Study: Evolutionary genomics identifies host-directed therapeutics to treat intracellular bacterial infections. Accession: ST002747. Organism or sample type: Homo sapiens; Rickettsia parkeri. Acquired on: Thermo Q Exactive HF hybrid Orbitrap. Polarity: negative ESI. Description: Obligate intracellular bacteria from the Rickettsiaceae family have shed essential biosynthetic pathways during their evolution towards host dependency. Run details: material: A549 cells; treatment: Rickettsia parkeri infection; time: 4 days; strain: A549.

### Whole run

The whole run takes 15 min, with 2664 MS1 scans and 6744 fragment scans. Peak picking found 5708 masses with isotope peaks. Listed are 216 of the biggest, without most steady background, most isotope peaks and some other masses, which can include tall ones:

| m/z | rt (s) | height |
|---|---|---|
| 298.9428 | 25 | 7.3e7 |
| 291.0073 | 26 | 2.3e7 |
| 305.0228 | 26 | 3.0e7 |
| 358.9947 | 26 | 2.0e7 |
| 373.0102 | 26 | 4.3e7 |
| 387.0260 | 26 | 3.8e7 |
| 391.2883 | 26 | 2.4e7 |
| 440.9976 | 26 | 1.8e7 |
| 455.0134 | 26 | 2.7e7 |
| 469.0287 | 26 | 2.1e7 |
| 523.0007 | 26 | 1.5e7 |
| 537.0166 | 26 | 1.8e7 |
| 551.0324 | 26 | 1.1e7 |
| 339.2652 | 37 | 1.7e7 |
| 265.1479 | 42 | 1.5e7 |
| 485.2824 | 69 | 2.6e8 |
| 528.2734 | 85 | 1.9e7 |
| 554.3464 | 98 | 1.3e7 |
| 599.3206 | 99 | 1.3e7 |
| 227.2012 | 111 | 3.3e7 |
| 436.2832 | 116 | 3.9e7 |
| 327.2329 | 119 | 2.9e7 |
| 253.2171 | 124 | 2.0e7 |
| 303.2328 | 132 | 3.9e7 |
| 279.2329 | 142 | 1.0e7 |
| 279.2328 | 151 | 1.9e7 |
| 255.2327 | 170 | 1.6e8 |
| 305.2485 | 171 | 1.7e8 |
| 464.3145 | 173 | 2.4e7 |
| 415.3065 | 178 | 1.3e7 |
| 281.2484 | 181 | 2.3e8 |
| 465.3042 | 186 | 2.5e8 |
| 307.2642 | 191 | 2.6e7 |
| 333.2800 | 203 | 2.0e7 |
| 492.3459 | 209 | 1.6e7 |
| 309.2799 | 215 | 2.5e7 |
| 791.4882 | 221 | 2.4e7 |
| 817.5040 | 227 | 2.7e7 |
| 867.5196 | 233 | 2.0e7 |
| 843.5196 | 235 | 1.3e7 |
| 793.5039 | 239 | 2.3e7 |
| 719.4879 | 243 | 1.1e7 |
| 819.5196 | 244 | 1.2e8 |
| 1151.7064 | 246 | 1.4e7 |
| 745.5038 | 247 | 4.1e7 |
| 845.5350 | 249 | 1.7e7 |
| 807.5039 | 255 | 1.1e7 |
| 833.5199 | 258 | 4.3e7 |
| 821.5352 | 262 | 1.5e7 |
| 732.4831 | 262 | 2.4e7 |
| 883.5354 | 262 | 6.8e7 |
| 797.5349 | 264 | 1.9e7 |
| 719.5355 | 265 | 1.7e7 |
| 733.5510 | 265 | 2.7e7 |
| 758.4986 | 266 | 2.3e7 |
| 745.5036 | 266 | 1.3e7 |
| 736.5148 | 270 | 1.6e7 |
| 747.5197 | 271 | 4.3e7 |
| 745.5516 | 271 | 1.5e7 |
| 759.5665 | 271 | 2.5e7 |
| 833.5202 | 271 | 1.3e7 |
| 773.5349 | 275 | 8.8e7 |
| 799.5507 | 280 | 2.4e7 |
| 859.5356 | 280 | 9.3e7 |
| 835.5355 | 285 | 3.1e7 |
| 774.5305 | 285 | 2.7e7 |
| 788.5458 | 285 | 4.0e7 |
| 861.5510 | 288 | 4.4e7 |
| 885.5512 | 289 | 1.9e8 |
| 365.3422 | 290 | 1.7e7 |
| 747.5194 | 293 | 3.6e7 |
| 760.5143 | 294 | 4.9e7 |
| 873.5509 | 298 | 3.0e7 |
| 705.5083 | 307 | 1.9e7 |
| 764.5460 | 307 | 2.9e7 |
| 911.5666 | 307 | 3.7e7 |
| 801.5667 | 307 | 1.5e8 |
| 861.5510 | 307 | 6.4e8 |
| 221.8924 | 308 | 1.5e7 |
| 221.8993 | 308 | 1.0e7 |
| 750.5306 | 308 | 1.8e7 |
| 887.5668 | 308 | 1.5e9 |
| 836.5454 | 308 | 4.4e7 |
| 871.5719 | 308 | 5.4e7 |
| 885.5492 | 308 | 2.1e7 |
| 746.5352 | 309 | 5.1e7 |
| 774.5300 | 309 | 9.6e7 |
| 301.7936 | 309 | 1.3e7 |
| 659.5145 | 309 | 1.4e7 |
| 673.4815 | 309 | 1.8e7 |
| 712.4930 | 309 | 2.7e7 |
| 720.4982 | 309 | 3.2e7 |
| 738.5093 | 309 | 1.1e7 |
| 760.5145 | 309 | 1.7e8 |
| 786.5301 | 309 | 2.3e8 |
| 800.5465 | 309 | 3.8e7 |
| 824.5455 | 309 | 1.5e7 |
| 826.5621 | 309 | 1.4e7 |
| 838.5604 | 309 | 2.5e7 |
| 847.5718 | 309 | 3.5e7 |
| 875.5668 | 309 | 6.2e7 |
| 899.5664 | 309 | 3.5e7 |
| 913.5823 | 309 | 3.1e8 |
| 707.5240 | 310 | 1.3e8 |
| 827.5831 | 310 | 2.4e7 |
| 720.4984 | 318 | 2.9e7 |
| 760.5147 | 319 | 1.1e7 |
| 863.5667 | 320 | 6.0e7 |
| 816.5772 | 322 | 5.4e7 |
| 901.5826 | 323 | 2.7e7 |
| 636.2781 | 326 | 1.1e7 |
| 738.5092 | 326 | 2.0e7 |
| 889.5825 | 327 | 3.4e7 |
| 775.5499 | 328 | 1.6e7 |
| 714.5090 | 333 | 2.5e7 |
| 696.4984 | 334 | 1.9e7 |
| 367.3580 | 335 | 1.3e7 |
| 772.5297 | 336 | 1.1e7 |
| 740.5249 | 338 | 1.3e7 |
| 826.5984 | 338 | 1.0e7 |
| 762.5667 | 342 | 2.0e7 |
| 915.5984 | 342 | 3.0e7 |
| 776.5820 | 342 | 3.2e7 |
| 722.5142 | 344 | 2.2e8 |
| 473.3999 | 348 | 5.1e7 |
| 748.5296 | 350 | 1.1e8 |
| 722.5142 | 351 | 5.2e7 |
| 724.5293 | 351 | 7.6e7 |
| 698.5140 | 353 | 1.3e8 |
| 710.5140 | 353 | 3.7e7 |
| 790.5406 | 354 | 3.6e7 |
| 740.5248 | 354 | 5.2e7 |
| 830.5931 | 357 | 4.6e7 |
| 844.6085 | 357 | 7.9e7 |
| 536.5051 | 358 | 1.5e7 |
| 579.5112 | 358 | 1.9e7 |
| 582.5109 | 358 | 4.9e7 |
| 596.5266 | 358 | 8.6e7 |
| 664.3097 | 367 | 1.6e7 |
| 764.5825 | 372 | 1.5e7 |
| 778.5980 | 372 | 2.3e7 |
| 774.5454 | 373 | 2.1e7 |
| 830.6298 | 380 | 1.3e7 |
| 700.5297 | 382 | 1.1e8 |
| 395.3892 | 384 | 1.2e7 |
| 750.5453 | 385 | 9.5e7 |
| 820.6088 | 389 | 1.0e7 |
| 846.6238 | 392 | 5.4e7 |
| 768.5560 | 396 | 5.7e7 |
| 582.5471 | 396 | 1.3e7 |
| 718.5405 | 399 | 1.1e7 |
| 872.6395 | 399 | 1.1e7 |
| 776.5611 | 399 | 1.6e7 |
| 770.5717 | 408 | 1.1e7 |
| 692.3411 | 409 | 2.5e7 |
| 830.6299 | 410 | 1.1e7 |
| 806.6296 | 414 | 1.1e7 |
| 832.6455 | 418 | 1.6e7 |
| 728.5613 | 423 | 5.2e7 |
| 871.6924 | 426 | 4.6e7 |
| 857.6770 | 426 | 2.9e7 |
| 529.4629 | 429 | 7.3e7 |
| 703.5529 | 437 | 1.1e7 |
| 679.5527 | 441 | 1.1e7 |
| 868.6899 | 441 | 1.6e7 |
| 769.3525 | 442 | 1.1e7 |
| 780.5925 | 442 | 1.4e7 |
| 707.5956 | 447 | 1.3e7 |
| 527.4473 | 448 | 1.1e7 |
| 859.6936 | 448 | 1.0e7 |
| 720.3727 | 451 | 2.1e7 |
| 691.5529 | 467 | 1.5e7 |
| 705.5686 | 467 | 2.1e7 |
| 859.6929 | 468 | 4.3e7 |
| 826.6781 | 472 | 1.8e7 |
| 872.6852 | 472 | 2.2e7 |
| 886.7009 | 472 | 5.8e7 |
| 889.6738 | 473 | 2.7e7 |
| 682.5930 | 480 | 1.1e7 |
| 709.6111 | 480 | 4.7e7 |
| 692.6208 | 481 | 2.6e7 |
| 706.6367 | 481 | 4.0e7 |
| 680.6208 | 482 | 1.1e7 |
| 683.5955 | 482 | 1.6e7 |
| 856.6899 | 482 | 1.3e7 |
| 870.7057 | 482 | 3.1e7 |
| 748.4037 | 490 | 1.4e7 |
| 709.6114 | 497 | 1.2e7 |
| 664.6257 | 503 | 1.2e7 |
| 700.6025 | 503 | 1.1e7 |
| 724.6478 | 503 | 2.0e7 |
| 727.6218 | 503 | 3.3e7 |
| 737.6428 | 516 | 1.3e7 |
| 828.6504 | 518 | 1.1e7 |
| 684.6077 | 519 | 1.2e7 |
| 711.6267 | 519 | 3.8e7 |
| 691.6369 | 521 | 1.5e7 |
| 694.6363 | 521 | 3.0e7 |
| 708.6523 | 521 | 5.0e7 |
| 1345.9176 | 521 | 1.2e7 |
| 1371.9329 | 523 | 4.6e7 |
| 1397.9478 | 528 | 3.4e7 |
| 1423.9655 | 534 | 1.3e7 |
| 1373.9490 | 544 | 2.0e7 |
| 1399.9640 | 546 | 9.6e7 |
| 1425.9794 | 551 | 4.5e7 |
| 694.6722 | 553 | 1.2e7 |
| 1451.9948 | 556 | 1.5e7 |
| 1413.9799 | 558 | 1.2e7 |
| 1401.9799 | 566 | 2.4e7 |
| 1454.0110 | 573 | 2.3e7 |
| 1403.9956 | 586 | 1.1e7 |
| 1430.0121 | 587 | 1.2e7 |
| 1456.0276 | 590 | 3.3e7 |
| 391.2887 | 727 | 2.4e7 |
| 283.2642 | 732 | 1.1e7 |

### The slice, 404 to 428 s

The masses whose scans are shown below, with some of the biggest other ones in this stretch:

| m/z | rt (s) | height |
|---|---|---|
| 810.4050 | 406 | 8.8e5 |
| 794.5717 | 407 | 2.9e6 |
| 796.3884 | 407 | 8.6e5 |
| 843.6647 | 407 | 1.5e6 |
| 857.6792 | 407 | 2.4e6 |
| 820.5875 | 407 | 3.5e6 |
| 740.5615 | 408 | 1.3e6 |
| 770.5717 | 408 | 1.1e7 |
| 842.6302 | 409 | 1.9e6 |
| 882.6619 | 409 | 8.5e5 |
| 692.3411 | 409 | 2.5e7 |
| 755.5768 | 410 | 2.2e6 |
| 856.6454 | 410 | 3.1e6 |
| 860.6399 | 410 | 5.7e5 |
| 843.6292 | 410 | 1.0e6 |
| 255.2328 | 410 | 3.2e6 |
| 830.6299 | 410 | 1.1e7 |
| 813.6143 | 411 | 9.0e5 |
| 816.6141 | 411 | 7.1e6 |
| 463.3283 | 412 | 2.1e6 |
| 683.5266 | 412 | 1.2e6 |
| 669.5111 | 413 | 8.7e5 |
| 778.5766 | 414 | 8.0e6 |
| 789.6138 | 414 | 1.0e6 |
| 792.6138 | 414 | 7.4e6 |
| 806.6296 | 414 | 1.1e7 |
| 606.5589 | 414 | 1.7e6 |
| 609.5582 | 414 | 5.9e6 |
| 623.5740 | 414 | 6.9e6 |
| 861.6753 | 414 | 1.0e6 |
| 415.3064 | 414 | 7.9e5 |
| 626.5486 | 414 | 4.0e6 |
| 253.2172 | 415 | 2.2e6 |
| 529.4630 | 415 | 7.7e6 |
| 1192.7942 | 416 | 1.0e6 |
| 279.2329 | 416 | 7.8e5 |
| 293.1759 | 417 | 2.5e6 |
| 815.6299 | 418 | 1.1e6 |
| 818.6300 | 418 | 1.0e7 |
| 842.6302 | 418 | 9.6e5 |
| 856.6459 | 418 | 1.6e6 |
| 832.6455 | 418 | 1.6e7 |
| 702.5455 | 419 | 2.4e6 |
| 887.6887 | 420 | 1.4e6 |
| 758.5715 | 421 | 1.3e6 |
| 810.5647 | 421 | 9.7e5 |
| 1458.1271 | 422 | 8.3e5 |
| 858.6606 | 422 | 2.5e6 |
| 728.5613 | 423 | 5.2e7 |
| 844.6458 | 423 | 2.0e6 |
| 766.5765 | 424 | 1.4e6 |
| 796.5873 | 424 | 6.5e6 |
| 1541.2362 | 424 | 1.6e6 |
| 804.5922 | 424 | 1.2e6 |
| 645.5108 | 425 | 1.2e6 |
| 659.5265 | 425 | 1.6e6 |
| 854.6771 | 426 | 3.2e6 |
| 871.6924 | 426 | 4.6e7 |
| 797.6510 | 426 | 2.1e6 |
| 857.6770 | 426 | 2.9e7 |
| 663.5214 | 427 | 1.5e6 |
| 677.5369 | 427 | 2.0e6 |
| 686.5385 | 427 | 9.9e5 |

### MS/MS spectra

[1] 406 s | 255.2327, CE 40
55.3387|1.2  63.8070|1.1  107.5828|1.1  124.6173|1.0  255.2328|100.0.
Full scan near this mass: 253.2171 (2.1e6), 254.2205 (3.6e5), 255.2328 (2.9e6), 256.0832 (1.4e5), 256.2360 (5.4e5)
Best ion formula, uncertain: C16H31O2-. This scan alone may not settle the call.

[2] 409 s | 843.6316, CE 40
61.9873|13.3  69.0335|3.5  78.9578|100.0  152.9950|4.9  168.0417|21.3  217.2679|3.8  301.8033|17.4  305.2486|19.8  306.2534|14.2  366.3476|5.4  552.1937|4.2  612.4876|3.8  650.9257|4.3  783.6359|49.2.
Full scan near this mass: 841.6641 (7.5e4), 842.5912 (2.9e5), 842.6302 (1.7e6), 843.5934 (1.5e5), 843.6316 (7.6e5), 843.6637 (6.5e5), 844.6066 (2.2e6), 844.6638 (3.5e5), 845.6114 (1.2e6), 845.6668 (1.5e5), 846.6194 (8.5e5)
Best ion formula, uncertain: C47H89NO9P-. What was isolated is the M+1 isotope of that ion. The spectrum may be mixed.

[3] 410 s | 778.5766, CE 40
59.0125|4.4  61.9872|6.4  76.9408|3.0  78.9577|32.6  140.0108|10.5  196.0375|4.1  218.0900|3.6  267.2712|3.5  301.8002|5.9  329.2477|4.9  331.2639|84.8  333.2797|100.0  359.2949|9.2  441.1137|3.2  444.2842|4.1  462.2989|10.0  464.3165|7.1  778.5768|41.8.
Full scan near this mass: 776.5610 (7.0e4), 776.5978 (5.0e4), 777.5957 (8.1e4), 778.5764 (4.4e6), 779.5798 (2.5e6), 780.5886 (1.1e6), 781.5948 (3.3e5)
C45H81NO7P-; most likely C45H82NO7P as [M-H]-. No structure assigned. Class: Glycerophospholipids.
Fragment ions: m/z 140.0108 C2H7NO4P-; m/z 196.0375 C5H11NO5P-; m/z 329.2477 C22H33O2-; m/z 331.2639 C22H35O2-; m/z 333.2797 C22H37O2-; m/z 359.2949 C24H39O2-; m/z 462.2989 C23H45NO6P-; m/z 778.5768 C45H81NO7P- precursor

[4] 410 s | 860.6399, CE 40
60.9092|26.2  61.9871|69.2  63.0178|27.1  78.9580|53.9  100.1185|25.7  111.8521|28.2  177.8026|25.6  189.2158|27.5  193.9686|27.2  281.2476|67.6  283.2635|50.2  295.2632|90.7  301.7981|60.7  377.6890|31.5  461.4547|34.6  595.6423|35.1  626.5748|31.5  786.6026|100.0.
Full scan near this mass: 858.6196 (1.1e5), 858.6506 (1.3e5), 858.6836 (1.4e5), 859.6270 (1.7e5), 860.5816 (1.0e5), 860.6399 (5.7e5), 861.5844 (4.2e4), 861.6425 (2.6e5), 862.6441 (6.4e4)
PC 18:0_19:1, C45H88NO8P, [M+CH3COO]-; phosphatidylcholine by its class-specific fragments.
Fragment ions: m/z 78.9580 O3P-; m/z 281.2476 C18H33O2-; m/z 283.2635 C18H35O2-; m/z 295.2632 C19H35O2-; m/z 786.6026 C44H85NO8P- (loss of C3H6O2)

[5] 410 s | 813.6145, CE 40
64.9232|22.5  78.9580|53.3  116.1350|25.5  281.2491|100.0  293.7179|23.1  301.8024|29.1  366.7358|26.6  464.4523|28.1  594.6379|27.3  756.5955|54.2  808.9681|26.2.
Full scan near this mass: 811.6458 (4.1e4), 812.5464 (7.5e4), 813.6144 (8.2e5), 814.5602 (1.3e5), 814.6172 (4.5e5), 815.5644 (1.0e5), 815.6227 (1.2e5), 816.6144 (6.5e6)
Best ion formula, uncertain: C45H86N2O8P-.

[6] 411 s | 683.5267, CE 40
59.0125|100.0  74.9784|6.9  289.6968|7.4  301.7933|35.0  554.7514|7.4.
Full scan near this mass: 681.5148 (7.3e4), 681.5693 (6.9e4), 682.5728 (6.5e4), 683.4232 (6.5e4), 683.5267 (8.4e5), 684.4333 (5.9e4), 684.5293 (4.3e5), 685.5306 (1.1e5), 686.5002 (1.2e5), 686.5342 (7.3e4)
Best ion formula, uncertain: C43H71O6-.

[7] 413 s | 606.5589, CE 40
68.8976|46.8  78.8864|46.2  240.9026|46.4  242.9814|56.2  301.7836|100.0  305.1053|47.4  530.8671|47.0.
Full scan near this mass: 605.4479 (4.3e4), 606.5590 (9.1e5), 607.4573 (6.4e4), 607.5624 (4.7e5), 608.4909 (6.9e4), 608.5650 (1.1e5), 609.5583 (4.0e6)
Likely inorganic or metal-containing ion.

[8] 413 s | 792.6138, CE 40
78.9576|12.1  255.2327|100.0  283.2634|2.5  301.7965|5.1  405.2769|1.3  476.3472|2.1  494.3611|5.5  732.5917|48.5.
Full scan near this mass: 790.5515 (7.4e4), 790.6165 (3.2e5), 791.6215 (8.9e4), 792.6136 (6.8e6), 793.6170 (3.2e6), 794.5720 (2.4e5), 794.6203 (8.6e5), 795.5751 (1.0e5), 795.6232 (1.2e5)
Tentatively the lipid PC O-34:0 (C42H86NO7P, [M+HCOO]-).
Fragment ions: m/z 255.2327 C16H31O2-; m/z 494.3611 C25H53NO6P-; m/z 732.5917 C41H83NO7P- (loss of C2H4O2)

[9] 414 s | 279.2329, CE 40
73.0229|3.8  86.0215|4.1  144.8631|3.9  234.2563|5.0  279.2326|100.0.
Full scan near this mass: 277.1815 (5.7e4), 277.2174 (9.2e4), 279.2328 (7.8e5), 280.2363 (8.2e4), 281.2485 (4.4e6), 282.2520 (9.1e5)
Best ion formula, uncertain: C18H31O2-. May be an in-source fragment.

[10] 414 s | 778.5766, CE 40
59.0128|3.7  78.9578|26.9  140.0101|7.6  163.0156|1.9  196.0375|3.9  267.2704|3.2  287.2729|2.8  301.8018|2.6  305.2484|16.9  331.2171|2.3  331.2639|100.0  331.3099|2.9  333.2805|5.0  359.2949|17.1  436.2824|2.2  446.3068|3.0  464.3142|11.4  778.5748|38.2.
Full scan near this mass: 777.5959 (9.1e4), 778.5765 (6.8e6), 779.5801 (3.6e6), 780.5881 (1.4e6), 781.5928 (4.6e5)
Tentatively the lipid PE O-40:5 (C45H82NO7P, [M-H]-).
Fragment ions: m/z 305.2484 C20H33O2-; m/z 331.2639 C22H35O2-; m/z 333.2805 C22H37O2-; m/z 359.2949 C24H39O2-; m/z 464.3142 C23H47NO6P-; m/z 778.5748 C45H81NO7P- precursor

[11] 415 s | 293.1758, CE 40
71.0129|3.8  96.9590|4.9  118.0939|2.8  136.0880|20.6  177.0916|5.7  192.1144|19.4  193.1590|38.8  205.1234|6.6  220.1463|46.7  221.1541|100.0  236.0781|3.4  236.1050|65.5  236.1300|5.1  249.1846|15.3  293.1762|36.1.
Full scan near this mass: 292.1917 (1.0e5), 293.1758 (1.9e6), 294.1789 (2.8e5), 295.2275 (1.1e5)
Formula only (level 4): ion C17H25O4-; adduct uncertain.
Fragment ions: m/z 177.0916 C11H13O2-; m/z 192.1144 C12H16O2-•; m/z 193.1590 C13H21O-; m/z 205.1234 C13H17O2- (loss of C4H8O2); m/z 220.1463 C14H20O2-•; m/z 221.1541 C14H21O2- (loss of C3H4O2); m/z 236.1050 C13H16O4-•; m/z 293.1762 C17H25O4- precursor

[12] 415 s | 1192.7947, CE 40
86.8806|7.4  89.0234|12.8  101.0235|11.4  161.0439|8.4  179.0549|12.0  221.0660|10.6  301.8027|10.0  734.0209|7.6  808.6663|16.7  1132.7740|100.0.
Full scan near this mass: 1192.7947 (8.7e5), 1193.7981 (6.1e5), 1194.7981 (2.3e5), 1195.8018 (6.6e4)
[M+CH3COO]- of C60H111NO18; a weak lead is iGb3Cer d18:1/24:1, CCCCCCCCC=CCCCCCCCCCCCCCC(=O)NC(COC1OC(CO)C(OC2OC(CO)C(O)C(OC3OC(CO)C(O)C(O)C3O)C2O)C(O)C1O)C(O)C=CCCCCCCCCCCCCC or something close to it.
Fragment ions: m/z 89.0234 C3H5O3-; m/z 101.0235 C4H5O3-; m/z 179.0549 C6H11O6-; m/z 221.0660 C8H13O7-; m/z 808.6663 C48H90NO8-; m/z 1132.7740 C60H110NO18- (loss of C2H4O2)

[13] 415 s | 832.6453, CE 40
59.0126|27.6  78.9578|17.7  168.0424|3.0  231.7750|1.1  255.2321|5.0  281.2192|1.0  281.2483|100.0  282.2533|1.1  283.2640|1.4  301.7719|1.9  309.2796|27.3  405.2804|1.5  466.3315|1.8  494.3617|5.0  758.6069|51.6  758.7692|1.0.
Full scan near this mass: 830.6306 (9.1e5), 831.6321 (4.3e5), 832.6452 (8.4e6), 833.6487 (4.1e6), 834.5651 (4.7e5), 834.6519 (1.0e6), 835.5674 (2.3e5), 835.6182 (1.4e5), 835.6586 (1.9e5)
Tentatively the lipid PC O-36:1 (C44H88NO7P, [M+CH3COO]-).
Fragment ions: m/z 255.2321 C16H31O2-; m/z 281.2483 C18H33O2-; m/z 309.2796 C20H37O2-; m/z 494.3617 C25H53NO6P-; m/z 758.6069 C43H85NO7P- (loss of C3H6O2)

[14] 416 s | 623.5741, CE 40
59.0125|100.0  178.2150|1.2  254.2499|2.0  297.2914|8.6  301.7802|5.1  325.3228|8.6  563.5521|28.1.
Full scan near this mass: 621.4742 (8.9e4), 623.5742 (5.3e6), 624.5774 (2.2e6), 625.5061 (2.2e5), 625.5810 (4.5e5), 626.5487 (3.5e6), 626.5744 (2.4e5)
Best ion formula, uncertain: C38H75N2O4-.

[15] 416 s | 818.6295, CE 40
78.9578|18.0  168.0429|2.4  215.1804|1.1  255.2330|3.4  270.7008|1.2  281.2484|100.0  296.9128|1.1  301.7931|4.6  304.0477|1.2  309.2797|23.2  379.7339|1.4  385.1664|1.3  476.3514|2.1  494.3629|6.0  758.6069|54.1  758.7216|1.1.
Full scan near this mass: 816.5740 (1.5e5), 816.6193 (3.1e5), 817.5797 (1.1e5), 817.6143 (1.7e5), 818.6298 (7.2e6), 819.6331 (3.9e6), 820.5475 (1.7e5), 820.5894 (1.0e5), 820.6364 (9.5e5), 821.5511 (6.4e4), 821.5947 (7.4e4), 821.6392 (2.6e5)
Appears at about the same time as scan 13, and together they fit one molecule, C44H88NO7P, as [M+CH3COO]- there and [M+HCOO]- here. Tentatively the lipid PC O-36:1 (C44H88NO7P, [M+HCOO]-).
Fragment ions: m/z 281.2484 C18H33O2-; m/z 309.2797 C20H37O2-; m/z 758.6069 C43H85NO7P- (loss of C2H4O2)

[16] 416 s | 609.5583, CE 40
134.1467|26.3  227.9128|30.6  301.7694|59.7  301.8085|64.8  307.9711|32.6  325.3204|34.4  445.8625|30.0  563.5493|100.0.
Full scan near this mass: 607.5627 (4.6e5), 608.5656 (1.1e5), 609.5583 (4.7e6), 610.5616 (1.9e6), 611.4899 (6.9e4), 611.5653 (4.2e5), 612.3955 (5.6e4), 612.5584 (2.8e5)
Elutes with scan 14, and the two masses fit one molecule, C36H72N2O2, as [M+CH3COO]- there and [M+HCOO]- here. That would make the ion C37H73N2O4-.

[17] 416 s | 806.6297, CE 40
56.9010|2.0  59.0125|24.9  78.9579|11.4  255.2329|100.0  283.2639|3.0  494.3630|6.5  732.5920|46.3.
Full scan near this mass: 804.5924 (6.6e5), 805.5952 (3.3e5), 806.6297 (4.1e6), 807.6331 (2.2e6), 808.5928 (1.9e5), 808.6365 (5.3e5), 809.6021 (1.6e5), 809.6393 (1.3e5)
Comes out with scan 8, and together they fit one molecule, C42H86NO7P, as [M+HCOO]- there and [M+CH3COO]- here. That would make the ion C44H89NO9P-.
Fragment ions: m/z 255.2329 C16H31O2-; m/z 732.5920 C41H83NO7P- (loss of C3H6O2)

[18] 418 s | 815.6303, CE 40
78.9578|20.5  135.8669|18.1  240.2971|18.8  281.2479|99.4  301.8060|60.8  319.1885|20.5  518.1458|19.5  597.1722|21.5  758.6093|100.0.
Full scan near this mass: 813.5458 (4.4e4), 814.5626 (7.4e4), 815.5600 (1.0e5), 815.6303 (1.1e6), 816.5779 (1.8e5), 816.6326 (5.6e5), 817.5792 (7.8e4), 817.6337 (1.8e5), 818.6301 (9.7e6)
Best ion formula, uncertain: C45H88N2O8P-.

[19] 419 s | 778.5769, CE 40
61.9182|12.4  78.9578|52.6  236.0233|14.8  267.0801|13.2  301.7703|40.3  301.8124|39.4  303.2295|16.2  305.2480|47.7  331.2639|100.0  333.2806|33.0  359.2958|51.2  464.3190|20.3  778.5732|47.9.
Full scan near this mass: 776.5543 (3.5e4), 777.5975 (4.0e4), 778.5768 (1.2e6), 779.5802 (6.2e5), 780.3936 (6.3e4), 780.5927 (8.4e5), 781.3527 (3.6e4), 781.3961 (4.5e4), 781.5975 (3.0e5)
C45H81NO7P-; most likely C45H82NO7P as [M-H]-. No structure assigned. Class: Glycerophospholipids.
Fragment ions: m/z 236.0233 C11H9O4P-•; m/z 305.2480 C20H33O2-; m/z 331.2639 C22H35O2-; m/z 359.2958 C24H39O2-; m/z 778.5732 C45H81NO7P- precursor

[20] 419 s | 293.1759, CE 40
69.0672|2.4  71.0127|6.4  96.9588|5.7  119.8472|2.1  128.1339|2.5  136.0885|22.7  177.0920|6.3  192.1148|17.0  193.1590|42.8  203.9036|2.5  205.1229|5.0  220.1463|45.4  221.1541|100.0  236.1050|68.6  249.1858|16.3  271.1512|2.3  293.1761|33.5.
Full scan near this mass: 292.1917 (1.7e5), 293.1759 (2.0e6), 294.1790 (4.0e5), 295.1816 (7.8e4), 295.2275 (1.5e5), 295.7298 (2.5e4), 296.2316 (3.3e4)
The ion is best explained as C17H25O4-.
Fragment ions: m/z 136.0885 C9H12O-•; m/z 177.0920 C11H13O2-; m/z 192.1148 C12H16O2-•; m/z 193.1590 C13H21O-; m/z 205.1229 C13H17O2- (loss of C4H8O2); m/z 220.1463 C14H20O2-•; m/z 221.1541 C14H21O2- (loss of C3H4O2); m/z 236.1050 C13H16O4-•; m/z 249.1858 C16H25O2- (loss of CO2); m/z 293.1761 C17H25O4- precursor

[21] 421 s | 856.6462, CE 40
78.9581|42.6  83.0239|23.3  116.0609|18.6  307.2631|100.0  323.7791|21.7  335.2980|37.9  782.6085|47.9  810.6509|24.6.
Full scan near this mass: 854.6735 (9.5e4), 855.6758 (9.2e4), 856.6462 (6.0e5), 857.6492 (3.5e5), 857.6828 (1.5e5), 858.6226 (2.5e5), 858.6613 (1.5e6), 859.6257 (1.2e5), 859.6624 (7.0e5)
Ion formula C48H91NO9P-; adduct and structure open. This scan alone may not settle the call.

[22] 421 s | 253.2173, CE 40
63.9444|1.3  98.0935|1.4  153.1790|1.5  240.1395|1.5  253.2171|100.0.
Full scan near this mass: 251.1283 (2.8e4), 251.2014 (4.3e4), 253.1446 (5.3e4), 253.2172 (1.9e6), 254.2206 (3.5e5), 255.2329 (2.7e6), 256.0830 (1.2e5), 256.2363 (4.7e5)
Best ion formula, uncertain: C16H29O2-. May be an in-source fragment.

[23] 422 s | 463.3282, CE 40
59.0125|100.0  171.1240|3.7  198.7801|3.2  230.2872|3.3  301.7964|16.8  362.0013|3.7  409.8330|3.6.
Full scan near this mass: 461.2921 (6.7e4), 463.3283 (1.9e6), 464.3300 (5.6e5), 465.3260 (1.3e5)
Best ion formula, uncertain: C24H47O8-. This scan alone may not settle the call.

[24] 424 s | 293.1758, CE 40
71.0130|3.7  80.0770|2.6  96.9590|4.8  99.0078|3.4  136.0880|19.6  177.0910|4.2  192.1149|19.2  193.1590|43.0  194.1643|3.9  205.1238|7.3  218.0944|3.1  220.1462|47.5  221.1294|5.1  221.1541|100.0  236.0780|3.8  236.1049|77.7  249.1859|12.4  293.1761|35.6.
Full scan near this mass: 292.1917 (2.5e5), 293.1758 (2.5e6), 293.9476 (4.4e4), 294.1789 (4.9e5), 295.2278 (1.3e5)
The ion is best explained as C17H25O4-.
Fragment ions: m/z 177.0910 C11H13O2-; m/z 192.1149 C12H16O2-•; m/z 193.1590 C13H21O-; m/z 205.1238 C13H17O2- (loss of C4H8O2); m/z 220.1462 C14H20O2-•; m/z 221.1541 C14H21O2- (loss of C3H4O2); m/z 236.1049 C13H16O4-•; m/z 249.1859 C16H25O2- (loss of CO2); m/z 293.1761 C17H25O4- precursor

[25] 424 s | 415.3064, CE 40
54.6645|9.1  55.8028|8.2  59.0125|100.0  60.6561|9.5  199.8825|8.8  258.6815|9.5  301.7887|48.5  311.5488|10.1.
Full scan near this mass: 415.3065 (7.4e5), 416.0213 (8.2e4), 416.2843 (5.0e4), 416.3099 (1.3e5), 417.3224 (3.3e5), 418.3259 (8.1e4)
Best ion formula, uncertain: C23H43O6-. This scan alone may not settle the call.

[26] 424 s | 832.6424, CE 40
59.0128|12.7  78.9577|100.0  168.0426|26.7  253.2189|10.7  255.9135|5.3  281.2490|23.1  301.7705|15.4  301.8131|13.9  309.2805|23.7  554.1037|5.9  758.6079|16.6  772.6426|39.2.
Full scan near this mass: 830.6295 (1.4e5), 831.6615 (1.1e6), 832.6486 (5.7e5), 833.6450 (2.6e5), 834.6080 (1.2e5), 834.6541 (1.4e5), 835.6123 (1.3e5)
Ion formula C46H91NO9P-; adduct and structure open. This scan alone may not settle the call.

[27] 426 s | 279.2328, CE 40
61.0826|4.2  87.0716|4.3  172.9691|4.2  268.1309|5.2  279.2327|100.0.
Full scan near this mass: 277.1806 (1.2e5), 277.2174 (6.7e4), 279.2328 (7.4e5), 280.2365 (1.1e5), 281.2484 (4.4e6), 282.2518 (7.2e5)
Ion formula C18H31O2-; adduct and structure open. May be an in-source fragment.

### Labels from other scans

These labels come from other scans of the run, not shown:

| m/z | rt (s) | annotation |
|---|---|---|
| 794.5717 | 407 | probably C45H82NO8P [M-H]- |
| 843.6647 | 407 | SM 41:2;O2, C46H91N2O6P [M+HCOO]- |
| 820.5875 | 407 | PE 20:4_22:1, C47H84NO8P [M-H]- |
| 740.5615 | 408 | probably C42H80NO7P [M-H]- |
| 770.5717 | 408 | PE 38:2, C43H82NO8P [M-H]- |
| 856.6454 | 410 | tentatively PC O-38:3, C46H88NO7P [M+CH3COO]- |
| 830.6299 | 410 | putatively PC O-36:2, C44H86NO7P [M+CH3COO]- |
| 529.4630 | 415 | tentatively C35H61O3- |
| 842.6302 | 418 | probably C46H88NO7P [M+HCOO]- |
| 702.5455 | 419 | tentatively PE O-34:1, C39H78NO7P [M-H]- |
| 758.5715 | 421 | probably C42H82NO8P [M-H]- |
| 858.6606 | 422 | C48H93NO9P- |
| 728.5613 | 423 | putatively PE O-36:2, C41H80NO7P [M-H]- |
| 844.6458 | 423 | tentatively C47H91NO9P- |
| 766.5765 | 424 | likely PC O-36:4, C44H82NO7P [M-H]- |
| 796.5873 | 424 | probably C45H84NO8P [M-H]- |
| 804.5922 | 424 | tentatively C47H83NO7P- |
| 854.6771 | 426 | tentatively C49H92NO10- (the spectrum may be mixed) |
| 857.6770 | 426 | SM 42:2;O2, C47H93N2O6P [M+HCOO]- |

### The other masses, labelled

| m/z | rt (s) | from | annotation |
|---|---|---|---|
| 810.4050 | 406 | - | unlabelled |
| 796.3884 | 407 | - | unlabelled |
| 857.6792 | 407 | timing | probably [M+CH3COO]- of the molecule that gives 843.6647 (SM 41:2;O2) |
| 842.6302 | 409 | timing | probably [M+HCOO]- of the molecule that gives 856.6454 (tentatively PC O-38:3) |
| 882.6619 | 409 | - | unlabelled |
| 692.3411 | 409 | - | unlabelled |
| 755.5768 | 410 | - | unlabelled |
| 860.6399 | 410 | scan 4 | PC 18:0_19:1, C45H88NO8P [M+CH3COO]- |
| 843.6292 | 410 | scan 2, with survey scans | probably an isotope peak of 842.6302 |
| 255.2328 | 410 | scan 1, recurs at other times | tentatively C16H31O2- (perhaps background, or a peak's tail) |
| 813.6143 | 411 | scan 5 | tentatively C45H86N2O8P- |
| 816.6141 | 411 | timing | probably [M+HCOO]- of the molecule that gives 830.6299 (putatively PC O-36:2) |
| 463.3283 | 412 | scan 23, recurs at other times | tentatively C24H47O8- (perhaps background, or a peak's tail) |
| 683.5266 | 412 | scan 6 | tentatively C43H71O6- |
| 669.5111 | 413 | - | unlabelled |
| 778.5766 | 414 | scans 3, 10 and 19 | tentatively PE O-40:5, C45H82NO7P [M-H]- |
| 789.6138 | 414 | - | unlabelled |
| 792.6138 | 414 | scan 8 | tentatively PC O-34:0, C42H86NO7P [M+HCOO]- |
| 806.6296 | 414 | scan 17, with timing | probably [M+CH3COO]- of the molecule that gives 792.6138 (tentatively PC O-34:0) |
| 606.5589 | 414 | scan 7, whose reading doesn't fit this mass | unlabelled |
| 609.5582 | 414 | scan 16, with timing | probably [M+HCOO]- of the molecule that gives 623.5740 (tentatively C36H72N2O2) |
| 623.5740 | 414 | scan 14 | tentatively C38H75N2O4-, which with 609.5582 and 626.5486 fits [M+CH3COO]- of C36H72N2O2 |
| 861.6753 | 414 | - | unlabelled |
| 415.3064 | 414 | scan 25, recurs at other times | tentatively C23H43O6- (perhaps background, or a peak's tail) |
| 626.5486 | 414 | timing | probably [M+NO3]- of the molecule that gives 623.5740 (tentatively C36H72N2O2) |
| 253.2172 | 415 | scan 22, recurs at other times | tentatively C16H29O2- (perhaps background, or a peak's tail) |
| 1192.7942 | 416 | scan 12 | tentatively iGb3Cer d18:1/24:1 or an isomer, C60H111NO18 [M+CH3COO]- |
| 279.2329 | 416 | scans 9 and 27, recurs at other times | tentatively C18H31O2- (perhaps background, or a peak's tail) |
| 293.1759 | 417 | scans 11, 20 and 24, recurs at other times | C17H25O4- (perhaps background, or a peak's tail) |
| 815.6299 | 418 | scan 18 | tentatively C45H88N2O8P- |
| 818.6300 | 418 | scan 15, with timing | probably [M+HCOO]- of the molecule that gives 832.6455 (tentatively PC O-36:1) |
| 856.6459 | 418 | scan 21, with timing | probably [M+CH3COO]- of the molecule that gives 842.6302 (C46H88NO7P) |
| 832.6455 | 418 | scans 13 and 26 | tentatively PC O-36:1, C44H88NO7P [M+CH3COO]- |
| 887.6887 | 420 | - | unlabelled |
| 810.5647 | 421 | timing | probably [M-H+CH3COONa]- of the molecule that gives 728.5613 (putatively PE O-36:2) |
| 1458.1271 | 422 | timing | probably [2M-H]- of the molecule that gives 728.5613 (putatively PE O-36:2) |
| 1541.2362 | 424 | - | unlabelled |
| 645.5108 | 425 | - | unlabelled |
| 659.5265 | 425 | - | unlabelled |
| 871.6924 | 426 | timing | probably [M+CH3COO]- of the molecule that gives 857.6770 (SM 42:2;O2) |
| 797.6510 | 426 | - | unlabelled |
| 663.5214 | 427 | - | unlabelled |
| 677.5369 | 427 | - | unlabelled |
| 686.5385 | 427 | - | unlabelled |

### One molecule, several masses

- At 407 s, 2 masses probably come from one molecule, SM 41:2;O2 (C46H91N2O6P): 843.6647 [M+HCOO]- and 857.6792 [M+CH3COO]-.
- At 410 s, 2 masses probably come from one molecule, tentatively PC O-38:3 (C46H88NO7P): 856.6454 [M+CH3COO]- and 842.6302 [M+HCOO]-.
- At 410 s, 2 masses probably come from one molecule, putatively PC O-36:2 (C44H86NO7P): 830.6299 [M+CH3COO]- and 816.6141 [M+HCOO]-.
- At 414 s, 2 masses probably come from one molecule, tentatively PC O-34:0 (C42H86NO7P): 792.6138 [M+HCOO]- and 806.6296 [M+CH3COO]-.
- At 414 s, 3 masses probably come from one molecule, C36H72N2O2: 623.5740 [M+CH3COO]-, 609.5582 [M+HCOO]- and 626.5486 [M+NO3]-.
- At 418 s, 2 masses probably come from one molecule, C46H88NO7P: 842.6302 [M+HCOO]- and 856.6459 [M+CH3COO]-.
- At 418 s, 2 masses probably come from one molecule, tentatively PC O-36:1 (C44H88NO7P): 832.6455 [M+CH3COO]- and 818.6300 [M+HCOO]-.
- At 423 s, 3 masses probably come from one molecule, putatively PE O-36:2 (C41H80NO7P): 728.5613 [M-H]-, 810.5647 [M-H+CH3COONa]- and 1458.1271 [2M-H]-.
- At 426 s, 2 masses probably come from one molecule, SM 42:2;O2 (C47H93N2O6P): 857.6770 [M+HCOO]- and 871.6924 [M+CH3COO]-.